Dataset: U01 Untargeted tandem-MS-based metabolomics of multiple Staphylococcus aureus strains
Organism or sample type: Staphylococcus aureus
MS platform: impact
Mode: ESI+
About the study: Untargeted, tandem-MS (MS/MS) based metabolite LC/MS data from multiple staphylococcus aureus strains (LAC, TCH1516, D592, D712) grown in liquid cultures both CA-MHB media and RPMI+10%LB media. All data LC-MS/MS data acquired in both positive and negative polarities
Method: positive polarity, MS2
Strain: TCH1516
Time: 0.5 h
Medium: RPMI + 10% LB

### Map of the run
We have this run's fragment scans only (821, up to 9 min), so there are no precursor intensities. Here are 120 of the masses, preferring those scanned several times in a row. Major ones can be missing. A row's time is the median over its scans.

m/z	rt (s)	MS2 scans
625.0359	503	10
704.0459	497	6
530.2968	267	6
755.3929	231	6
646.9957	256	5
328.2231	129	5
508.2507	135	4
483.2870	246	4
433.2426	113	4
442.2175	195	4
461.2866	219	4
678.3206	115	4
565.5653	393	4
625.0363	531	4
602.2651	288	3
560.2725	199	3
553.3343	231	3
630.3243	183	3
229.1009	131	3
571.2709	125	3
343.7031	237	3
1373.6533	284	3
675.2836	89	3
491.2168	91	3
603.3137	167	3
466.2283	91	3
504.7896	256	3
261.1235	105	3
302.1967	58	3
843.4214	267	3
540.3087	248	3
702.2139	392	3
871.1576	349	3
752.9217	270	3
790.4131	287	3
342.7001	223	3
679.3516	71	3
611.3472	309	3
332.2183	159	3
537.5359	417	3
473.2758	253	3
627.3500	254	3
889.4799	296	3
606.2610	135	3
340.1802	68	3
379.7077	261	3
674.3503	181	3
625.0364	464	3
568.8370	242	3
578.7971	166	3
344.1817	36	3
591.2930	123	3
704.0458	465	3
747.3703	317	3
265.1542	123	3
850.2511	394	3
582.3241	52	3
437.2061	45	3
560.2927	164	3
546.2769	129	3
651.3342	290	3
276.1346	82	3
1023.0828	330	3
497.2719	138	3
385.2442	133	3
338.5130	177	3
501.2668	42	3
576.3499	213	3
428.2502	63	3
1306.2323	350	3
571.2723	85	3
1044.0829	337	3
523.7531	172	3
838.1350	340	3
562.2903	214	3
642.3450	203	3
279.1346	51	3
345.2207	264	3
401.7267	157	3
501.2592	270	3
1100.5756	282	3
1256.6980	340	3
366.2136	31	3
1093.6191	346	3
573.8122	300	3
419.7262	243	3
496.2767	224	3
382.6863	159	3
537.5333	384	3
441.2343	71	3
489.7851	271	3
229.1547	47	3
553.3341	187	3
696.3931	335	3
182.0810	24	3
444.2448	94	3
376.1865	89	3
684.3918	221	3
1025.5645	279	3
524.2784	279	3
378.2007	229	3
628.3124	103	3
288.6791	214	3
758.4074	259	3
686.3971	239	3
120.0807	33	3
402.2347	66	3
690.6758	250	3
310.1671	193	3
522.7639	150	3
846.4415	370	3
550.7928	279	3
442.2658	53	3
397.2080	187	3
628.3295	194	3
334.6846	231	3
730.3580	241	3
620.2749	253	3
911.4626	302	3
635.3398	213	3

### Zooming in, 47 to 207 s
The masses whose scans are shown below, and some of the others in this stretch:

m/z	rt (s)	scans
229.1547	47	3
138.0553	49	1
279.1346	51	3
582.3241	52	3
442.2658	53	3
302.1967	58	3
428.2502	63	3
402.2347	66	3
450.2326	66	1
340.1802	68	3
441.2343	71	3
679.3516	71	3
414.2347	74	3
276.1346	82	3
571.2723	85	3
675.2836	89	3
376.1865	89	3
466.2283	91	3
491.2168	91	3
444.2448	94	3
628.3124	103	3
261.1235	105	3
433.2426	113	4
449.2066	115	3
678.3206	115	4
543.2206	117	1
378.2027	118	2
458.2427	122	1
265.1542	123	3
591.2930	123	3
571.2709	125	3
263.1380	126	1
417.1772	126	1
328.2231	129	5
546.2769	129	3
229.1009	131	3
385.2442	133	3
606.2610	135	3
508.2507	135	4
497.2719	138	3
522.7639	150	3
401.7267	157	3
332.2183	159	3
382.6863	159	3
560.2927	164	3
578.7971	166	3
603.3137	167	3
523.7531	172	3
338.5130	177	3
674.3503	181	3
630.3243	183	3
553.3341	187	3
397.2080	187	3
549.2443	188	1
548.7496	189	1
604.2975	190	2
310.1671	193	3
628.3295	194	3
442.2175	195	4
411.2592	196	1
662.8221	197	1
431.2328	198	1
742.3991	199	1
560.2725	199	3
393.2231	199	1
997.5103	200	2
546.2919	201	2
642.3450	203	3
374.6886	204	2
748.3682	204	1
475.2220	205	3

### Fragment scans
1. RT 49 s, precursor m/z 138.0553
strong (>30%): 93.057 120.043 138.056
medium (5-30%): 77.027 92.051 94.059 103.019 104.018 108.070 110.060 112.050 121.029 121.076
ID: The ion is C7H8NO2+. Estimated probability 1.00. Likely class: Benzene and substituted derivatives.
Peaks: m/z 92.051 C6H6N+ (loss of CH2O2); m/z 110.060 C6H8NO+ (loss of CO); m/z 120.043 C7H6NO+ (loss of H2O); m/z 121.029 C7H5O2+ (loss of NH3); m/z 138.056 precursor

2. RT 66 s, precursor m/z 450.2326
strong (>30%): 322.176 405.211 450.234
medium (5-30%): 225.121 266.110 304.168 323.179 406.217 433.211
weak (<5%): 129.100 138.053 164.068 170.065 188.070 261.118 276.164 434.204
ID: Ion C19H33N5NaO6+, likely [M+Na]+ of C19H33N5O6; structure open. Estimated probability 0.95. Likely class: Polypeptides.
Possible structures for C19H33N5O6 [M+Na]+ (probability): CC(C)CC(NC(=O)C(C)N)C(=O)N1CCCC1C(=O)NC(CCC(N)=O)C(=O)O (in silico) 0.14; CCC(C)C(NC(=O)C(C)N)C(=O)N1CCCC1C(=O)NC(CCC(N)=O)C(=O)O (in silico) 0.05; other 0.81
Peaks: m/z 164.068 C7H11NNaO2+; m/z 188.070 C11H10NO2+; m/z 405.211 C18H30N4NaO5+ (loss of CH3NO); m/z 450.234 precursor

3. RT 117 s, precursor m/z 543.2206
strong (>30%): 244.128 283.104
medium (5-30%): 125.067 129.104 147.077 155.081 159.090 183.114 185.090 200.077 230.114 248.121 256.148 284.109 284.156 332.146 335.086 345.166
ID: The ion is C28H32N4NaO6+. Another ion of the same compound would help confirm this. Estimated probability 0.95.
Peaks: m/z 155.081 C7H11N2O2+; m/z 185.090 C6H14N2NaO3+; m/z 248.121 C7H19N3NaO5+; m/z 256.148 C8H22N3O6+; m/z 335.086 C18H16NaO5+

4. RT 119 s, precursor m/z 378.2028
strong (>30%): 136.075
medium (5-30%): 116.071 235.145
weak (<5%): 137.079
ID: [M+H]+ of C19H27N3O5; probably Tyr-Val-Pro, CC(C)C(NC(=O)C(N)Cc1ccc(O)cc1)C(=O)N1CCCC1C(=O)O or a near isomer. Estimated probability 0.78. Likely class: Carboxylic acids and derivatives.
Peaks: m/z 116.071 C5H10NO2+; m/z 136.075 C8H10NO+; m/z 235.145 C13H19N2O2+

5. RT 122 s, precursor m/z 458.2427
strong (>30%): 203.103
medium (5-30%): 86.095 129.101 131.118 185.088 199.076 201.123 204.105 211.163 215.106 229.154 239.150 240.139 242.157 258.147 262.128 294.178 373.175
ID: Small ions: 86.095 C5H12N+.

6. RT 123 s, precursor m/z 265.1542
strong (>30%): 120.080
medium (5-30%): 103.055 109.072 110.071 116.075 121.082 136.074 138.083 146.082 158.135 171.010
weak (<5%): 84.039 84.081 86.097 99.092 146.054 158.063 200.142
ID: Ion C14H21N2O3+, likely [M+H]+ of C14H20N2O3; structure open. This scan alone may not settle the call. Estimated probability 0.87.
Peaks: m/z 84.081 C5H10N+; m/z 86.097 C5H12N+; m/z 99.092 C5H11N2+; m/z 103.055 C8H7+; m/z 120.080 C8H10N+; m/z 146.082 C6H12NO3+

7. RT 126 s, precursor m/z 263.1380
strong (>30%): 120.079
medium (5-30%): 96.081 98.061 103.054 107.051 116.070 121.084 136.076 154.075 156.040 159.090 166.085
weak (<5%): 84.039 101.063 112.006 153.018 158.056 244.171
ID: Tentative composition C14H19N2O3+. Estimated probability 0.62. Likely class: Carboxylic acids and derivatives.
Peaks: m/z 96.081 C6H10N+; m/z 98.061 C5H8NO+; m/z 103.054 C8H7+; m/z 116.070 C5H10NO2+; m/z 120.079 C8H10N+; m/z 136.076 C8H10NO+; m/z 159.090 C10H11N2+; m/z 166.085 C9H12NO2+ (loss of C5H7NO)

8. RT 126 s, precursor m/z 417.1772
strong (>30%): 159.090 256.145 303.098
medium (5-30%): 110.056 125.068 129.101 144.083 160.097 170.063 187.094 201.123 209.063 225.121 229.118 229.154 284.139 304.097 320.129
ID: [M+H]+ of C20H24N4O6; probably O=C(O)CC(NC(=O)C(Cc1c[nH]c2ccccc12)NC(=O)C1CCCN1)C(=O)O or a near isomer. Estimated probability 0.71.
Peaks: m/z 129.101 C6H13N2O+; m/z 159.090 C10H11N2+; m/z 201.123 C9H17N2O3+; m/z 225.121 C11H17N2O3+; m/z 229.118 C10H17N2O4+; m/z 284.139 C16H18N3O2+; m/z 303.098 C15H15N2O5+; m/z 304.097 C19H14NO3+

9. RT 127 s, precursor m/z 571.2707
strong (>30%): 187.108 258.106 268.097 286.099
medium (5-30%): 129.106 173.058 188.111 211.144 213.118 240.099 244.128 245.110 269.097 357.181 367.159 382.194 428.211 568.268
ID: Ion C24H39N6O10+, likely [M+H]+ of C24H38N6O10; structure open. This scan alone may not settle the call. Estimated probability 0.77.
Peaks: m/z 173.058 C11H9O2+; m/z 187.108 C8H15N2O3+; m/z 211.144 C11H19N2O2+; m/z 213.118 C5H17N4O5+; m/z 244.128 C10H18N3O4+; m/z 245.110 C5H17N4O7+; m/z 268.097 C16H14NO3+; m/z 357.181 C20H25N2O4+

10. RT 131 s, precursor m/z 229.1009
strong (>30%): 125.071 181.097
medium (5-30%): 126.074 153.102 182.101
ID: Tentatively cyclo(methionylpropyl), CSCCC1NC(=O)C2CCCN2C1=O or a related isomer (C10H16N2O2S, [M+H]+). Estimated probability 0.52.
Peaks: m/z 125.071 C6H9N2O+; m/z 153.102 C8H13N2O+ (loss of C2H4OS); m/z 181.097 C9H13N2O2+ (loss of CH4S)

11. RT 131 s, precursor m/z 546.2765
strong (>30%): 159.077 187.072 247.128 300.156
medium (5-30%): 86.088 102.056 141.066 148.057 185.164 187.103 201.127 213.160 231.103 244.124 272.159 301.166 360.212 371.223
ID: Tentative composition C23H40N5O10+. Estimated probability 0.58.
Possible structures for C23H39N5O10 [M+H]+ (probability): CCC(C)C(NC(=O)C(CCC(=O)O)NC(=O)CN)C(=O)NC(CC(=O)O)C(=O)NC(CC(C)C)C(=O)O 0.07; CC(C)CC(NC(=O)C(CC(=O)O)NC(=O)C(C)N)C(=O)NC(C(=O)NC(CCC(=O)O)C(=O)O)C(C)C (in silico) 0.05; CCC(C)C(N)C(=O)NC(C)C(=O)NC(CC(=O)O)C(=O)NC(CC(C)C)C(=O)NC(CC(=O)O)C(=O)O 0.04; other 0.84
Peaks: m/z 102.056 C4H8NO2+; m/z 141.066 C6H9N2O2+; m/z 159.077 C6H11N2O3+; m/z 185.164 C10H21N2O+; m/z 187.072 C7H11N2O4+; m/z 201.127 C14H17O+; m/z 213.160 C11H21N2O2+; m/z 231.103 C14H15O3+; m/z 244.124 C5H18N5O6+; m/z 247.128 C10H19N2O5+; m/z 272.159 C12H22N3O4+; m/z 300.156 C13H22N3O5+; m/z 301.166 C15H25O6+; m/z 360.212 C16H30N3O6+

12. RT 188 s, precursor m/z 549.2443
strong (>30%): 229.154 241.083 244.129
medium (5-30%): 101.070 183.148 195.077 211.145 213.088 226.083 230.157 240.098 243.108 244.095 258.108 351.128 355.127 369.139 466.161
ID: Small ions: 101.070 C4H9N2O+.

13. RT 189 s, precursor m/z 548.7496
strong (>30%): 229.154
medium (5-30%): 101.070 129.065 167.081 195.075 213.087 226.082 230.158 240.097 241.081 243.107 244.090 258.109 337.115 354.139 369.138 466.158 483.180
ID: Small ions: 101.070 C4H9N2O+.

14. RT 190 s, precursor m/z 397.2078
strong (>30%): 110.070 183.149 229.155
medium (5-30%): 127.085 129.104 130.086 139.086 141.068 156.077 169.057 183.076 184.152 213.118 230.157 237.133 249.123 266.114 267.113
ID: Tentative composition C18H29N4O6+. Estimated probability 0.60.
Peaks: m/z 110.070 C5H8N3+; m/z 127.085 C6H11N2O+; m/z 130.086 C6H12NO2+; m/z 139.086 C7H11N2O+; m/z 156.077 C6H10N3O2+; m/z 183.076 C8H11N2O3+; m/z 183.149 C10H19N2O+; m/z 213.118 C5H17N4O5+; m/z 229.155 C11H21N2O3+; m/z 249.123 C13H17N2O3+; m/z 266.114 C12H16N3O4+; m/z 267.113 C16H15N2O2+

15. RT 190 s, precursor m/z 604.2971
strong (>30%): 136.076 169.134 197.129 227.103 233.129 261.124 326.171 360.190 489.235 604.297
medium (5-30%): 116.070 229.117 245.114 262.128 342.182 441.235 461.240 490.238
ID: [M+H]+ of C29H41N5O9; probably beta-casochemotide-1, CC(C)C(NC(=O)C1CCCN1C(=O)C(N)Cc1ccc(O)cc1)C(=O)NC(CCC(=O)O)C(=O)N1CCCC1C(=O)O or a near isomer. Estimated probability 0.74. Likely class: Polypeptides.
Peaks: m/z 116.070 C5H10NO2+; m/z 136.076 C8H10NO+; m/z 169.134 C9H17N2O+; m/z 197.129 C10H17N2O2+; m/z 227.103 C10H15N2O4+; m/z 229.117 C10H17N2O4+; m/z 233.129 C13H17N2O2+; m/z 261.124 C14H17N2O3+; m/z 326.171 C15H24N3O5+; m/z 342.182 C19H24N3O3+; m/z 489.235 C24H33N4O7+; m/z 604.297 precursor

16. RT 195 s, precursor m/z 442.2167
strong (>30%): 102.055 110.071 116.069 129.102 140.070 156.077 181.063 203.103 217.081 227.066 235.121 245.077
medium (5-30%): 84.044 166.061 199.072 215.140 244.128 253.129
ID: Candidate ion formulas, none certain: C20H32N3O8+ 0.08. Small ions: 116.069 C5H10NO2+, 102.055 C4H8NO2+, 84.044 C4H6NO+.

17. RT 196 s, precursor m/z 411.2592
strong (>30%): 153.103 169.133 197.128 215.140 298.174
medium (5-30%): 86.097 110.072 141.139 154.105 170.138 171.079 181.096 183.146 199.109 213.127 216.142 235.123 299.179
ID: Ion C20H35N4O5+, likely [M+H]+ of C20H34N4O5; structure open. Estimated probability 0.84.
Peaks: m/z 86.097 C5H12N+; m/z 110.072 C5H8N3+; m/z 141.139 C8H17N2+; m/z 153.103 C8H13N2O+; m/z 169.133 C9H17N2O+; m/z 171.079 C12H11O+; m/z 181.096 C9H13N2O2+; m/z 197.128 C10H17N2O2+; m/z 213.127 C15H17O+; m/z 215.140 C10H19N2O3+; m/z 298.174 C14H24N3O4+

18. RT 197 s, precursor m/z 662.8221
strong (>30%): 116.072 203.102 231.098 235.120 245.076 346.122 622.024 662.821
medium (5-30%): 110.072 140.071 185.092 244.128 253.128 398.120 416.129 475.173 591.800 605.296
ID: Small ions: 140.071 C7H10NO2+, 116.072 C5H10NO2+.

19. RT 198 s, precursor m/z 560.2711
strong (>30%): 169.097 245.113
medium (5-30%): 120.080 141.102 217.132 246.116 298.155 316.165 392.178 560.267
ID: [M+H]+ of C27H37N5O8; probably CC(N)C(=O)N1CCCC1C(=O)NC(Cc1ccccc1)C(=O)N1CCCC1C(=O)NC(CCC(=O)O)C(=O)O or a near isomer. Estimated probability 0.77. Likely class: Polypeptides.
Peaks: m/z 120.080 C8H10N+; m/z 141.102 C7H13N2O+; m/z 169.097 C8H13N2O2+; m/z 217.132 C13H17N2O+; m/z 245.113 C10H17N2O5+; m/z 298.155 C17H20N3O2+; m/z 316.165 C17H22N3O3+; m/z 560.267 precursor

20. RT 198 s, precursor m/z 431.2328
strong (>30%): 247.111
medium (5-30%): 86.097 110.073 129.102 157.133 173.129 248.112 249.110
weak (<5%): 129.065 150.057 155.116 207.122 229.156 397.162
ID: Ion C19H35N4O5S+, likely [M+H]+ of C19H34N4O5S; structure open. Estimated probability 0.89. Likely class: Polypeptides.
Possible structures for C19H34N4O5S [M+H]+ (probability): CCC(C)C(NC(=O)C(C)N)C(=O)N1CCCC1C(=O)NC(CCSC)C(=O)O 0.18; CSCCC(NC(=O)C1CCCN1C(=O)C(CC(C)C)NC(=O)C(C)N)C(=O)O 0.08; other 0.74
Peaks: m/z 86.097 C5H12N+; m/z 129.065 C5H9N2O2+; m/z 129.102 C6H13N2O+; m/z 157.133 C8H17N2O+; m/z 173.129 C8H17N2O2+; m/z 229.156 C11H21N2O3+; m/z 247.111 C10H19N2O3S+; m/z 249.110 C14H17O4+

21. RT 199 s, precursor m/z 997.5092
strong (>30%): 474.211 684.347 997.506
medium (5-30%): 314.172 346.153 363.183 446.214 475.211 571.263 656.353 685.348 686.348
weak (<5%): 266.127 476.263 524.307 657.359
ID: Ion C46H69N12O13+, likely [M+H]+ of C46H68N12O13; structure open. Estimated probability 0.73.
Possible structures for C46H68N12O13 [M+H]+ (probability): CC(C)CC(NC(=O)C1CCCN1C(=O)C(CCC(N)=O)NC(=O)C(Cc1cnc[nH]1)NC(=O)C1CCCN1C(=O)C1CCC(=O)N1)C(=O)N1CCCC1C(=O)N1CCCC1C(=O)NC(C(=O)O)C(C)O (in silico) 0.08; CCC(C)C(NC(=O)C1CCCN1C(=O)C(CCC(N)=O)NC(=O)C(Cc1cnc[nH]1)NC(=O)C1CCCN1C(=O)C1CCC(=O)N1)C(=O)N1CCCC1C(=O)N1CCCC1C(=O)NC(C(=O)O)C(C)O (in silico) 0.03; other 0.89
Peaks: m/z 266.127 C16H16N3O+; m/z 997.506 precursor

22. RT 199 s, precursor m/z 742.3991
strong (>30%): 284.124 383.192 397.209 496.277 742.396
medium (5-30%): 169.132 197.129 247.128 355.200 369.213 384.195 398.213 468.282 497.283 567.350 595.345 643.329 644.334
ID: Tentatively CCC(C)C(NC(=O)C(CCC(=O)O)NC(=O)CNC(=O)C1CCCN1C(=O)C(N)C(C)C)C(=O)NC(C(=O)NC(CCC(=O)O)C(=O)O)C(C)C or a related isomer (C33H55N7O12, [M+H]+). Estimated probability 0.62.
Peaks: m/z 169.132 C9H17N2O+; m/z 197.129 C10H17N2O2+; m/z 643.329 C28H47N6O11+ (loss of C5H9NO); m/z 742.396 precursor

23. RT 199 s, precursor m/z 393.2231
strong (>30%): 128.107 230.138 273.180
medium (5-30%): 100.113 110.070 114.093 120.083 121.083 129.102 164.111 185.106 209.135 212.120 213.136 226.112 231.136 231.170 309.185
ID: Mass differences fit C6H10O5 to 231.170. Small ions: 100.113 C6H14N+.

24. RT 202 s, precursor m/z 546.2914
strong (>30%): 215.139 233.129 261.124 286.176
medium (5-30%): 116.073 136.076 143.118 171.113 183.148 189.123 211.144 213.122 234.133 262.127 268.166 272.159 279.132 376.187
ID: Ion C27H40N5O7+, likely [M+H]+ of C27H39N5O7; structure open. Estimated probability 0.87. Likely class: Polypeptides.
Peaks: m/z 136.076 C8H10NO+; m/z 143.118 C7H15N2O+; m/z 171.113 C8H15N2O2+; m/z 183.148 C10H19N2O+; m/z 189.123 C8H17N2O3+; m/z 211.144 C11H19N2O2+; m/z 213.122 C10H17N2O3+; m/z 215.139 C10H19N2O3+; m/z 233.129 C13H17N2O2+; m/z 261.124 C14H17N2O3+; m/z 268.166 C13H22N3O3+; m/z 272.159 C12H22N3O4+; m/z 279.132 C14H19N2O4+; m/z 286.176 C13H24N3O4+

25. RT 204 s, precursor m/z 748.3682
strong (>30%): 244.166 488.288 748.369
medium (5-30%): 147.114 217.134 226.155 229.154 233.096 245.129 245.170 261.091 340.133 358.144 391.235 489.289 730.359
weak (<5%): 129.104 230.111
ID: [M+H]+ of C35H53N7O9S; probably CSCCC(NC(=O)C(N)CCC(=O)O)C(=O)N1CCCC1C(=O)NC(Cc1ccccc1)C(=O)N1CCCC1C(=O)NC(CCCCN)C(=O)O or a near isomer. Estimated probability 0.76. Likely class: Polypeptides.
Peaks: m/z 147.114 C6H15N2O2+; m/z 217.134 C13H17N2O+; m/z 226.155 C11H20N3O2+; m/z 229.154 C11H21N2O3+; m/z 244.166 C11H22N3O3+; m/z 730.359 C35H52N7O8S+ (loss of H2O); m/z 748.369 precursor

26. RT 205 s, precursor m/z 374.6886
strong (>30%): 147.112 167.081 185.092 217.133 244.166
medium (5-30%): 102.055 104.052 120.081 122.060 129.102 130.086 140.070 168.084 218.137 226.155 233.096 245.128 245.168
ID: Small ions: 120.081 C8H10N+, 102.055 C4H8NO2+.

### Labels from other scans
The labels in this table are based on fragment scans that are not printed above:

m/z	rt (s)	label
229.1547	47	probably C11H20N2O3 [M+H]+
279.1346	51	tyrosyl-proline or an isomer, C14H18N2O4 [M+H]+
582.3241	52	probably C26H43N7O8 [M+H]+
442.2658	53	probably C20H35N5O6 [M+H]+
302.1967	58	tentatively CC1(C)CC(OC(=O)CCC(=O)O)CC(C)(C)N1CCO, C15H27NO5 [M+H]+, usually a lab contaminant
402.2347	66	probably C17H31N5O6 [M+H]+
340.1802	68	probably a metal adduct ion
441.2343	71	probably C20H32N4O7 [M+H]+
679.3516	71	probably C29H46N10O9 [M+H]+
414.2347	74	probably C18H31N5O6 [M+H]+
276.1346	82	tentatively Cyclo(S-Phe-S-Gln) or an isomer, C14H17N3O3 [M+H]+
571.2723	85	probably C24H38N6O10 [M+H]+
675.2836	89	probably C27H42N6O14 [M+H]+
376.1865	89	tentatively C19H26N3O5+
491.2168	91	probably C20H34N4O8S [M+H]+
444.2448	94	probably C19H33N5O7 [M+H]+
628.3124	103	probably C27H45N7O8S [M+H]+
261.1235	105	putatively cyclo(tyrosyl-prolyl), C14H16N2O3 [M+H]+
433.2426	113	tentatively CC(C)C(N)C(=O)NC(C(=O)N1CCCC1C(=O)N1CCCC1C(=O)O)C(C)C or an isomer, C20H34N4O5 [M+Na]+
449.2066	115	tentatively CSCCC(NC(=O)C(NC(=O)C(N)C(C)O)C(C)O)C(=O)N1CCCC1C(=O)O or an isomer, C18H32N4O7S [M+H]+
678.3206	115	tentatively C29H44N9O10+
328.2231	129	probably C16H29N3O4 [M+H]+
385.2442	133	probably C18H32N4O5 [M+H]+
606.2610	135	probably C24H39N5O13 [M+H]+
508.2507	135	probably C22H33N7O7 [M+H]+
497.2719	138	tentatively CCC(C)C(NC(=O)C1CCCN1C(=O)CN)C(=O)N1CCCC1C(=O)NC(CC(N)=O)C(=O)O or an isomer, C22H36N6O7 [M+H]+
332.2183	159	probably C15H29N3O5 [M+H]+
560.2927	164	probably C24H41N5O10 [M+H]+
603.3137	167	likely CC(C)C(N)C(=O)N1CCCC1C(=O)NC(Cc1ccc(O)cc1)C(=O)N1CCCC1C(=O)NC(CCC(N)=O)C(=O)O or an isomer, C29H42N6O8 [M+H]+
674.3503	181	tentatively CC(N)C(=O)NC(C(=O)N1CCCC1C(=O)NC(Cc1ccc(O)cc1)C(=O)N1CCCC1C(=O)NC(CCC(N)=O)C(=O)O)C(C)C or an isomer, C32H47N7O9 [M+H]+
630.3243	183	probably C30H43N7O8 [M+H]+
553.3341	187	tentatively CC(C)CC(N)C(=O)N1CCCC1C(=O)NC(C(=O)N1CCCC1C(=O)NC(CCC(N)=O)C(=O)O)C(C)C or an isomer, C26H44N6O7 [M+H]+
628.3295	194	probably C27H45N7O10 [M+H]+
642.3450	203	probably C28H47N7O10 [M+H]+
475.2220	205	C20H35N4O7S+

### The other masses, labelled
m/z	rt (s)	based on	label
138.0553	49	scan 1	C7H8NO2+
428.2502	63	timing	probably [M+H]+ of the molecule that gives 450.2326 (C19H33N5O6)
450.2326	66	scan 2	probably C19H33N5O6 [M+Na]+
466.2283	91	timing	probably [M+Na]+ of the molecule that gives 444.2448 (C19H33N5O7)
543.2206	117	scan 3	probably C28H32N4NaO6+
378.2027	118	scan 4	likely Tyr-Val-Pro or an isomer, C19H27N3O5 [M+H]+
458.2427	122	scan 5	no label
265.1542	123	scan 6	probably C14H20N2O3 [M+H]+
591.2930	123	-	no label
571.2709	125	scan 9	probably C24H38N6O10 [M+H]+
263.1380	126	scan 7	tentatively C14H19N2O3+
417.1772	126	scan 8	likely O=C(O)CC(NC(=O)C(Cc1c[nH]c2ccccc12)NC(=O)C1CCCN1)C(=O)O or an isomer, C20H24N4O6 [M+H]+
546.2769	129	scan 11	tentatively C23H40N5O10+
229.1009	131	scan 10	tentatively cyclo(methionylpropyl) or an isomer, C10H16N2O2S [M+H]+
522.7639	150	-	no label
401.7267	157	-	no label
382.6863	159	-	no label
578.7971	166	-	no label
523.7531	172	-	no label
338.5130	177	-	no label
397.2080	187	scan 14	tentatively C18H29N4O6+
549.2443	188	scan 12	no label
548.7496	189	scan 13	no label
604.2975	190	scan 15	likely beta-casochemotide-1 or an isomer, C29H41N5O9 [M+H]+
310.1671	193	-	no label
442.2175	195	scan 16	no label
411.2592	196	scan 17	probably C20H34N4O5 [M+H]+
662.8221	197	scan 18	no label
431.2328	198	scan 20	probably C19H34N4O5S [M+H]+
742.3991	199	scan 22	tentatively CCC(C)C(NC(=O)C(CCC(=O)O)NC(=O)CNC(=O)C1CCCN1C(=O)C(N)C(C)C)C(=O)NC(C(=O)NC(CCC(=O)O)C(=O)O)C(C)C or an isomer, C33H55N7O12 [M+H]+
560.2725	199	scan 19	likely CC(N)C(=O)N1CCCC1C(=O)NC(Cc1ccccc1)C(=O)N1CCCC1C(=O)NC(CCC(=O)O)C(=O)O or an isomer, C27H37N5O8 [M+H]+
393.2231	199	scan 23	no label
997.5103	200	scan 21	probably C46H68N12O13 [M+H]+
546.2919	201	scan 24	probably C27H39N5O7 [M+H]+
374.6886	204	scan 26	no label
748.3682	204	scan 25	likely CSCCC(NC(=O)C(N)CCC(=O)O)C(=O)N1CCCC1C(=O)NC(Cc1ccccc1)C(=O)N1CCCC1C(=O)NC(CCCCN)C(=O)O or an isomer, C35H53N7O9S [M+H]+

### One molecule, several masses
- At 66 s, 2 masses probably come from one molecule, C19H33N5O6: 450.2326 [M+Na]+ and 428.2502 [M+H]+.
- At 94 s, 2 masses probably come from one molecule, C19H33N5O7: 444.2448 [M+H]+ and 466.2283 [M+Na]+.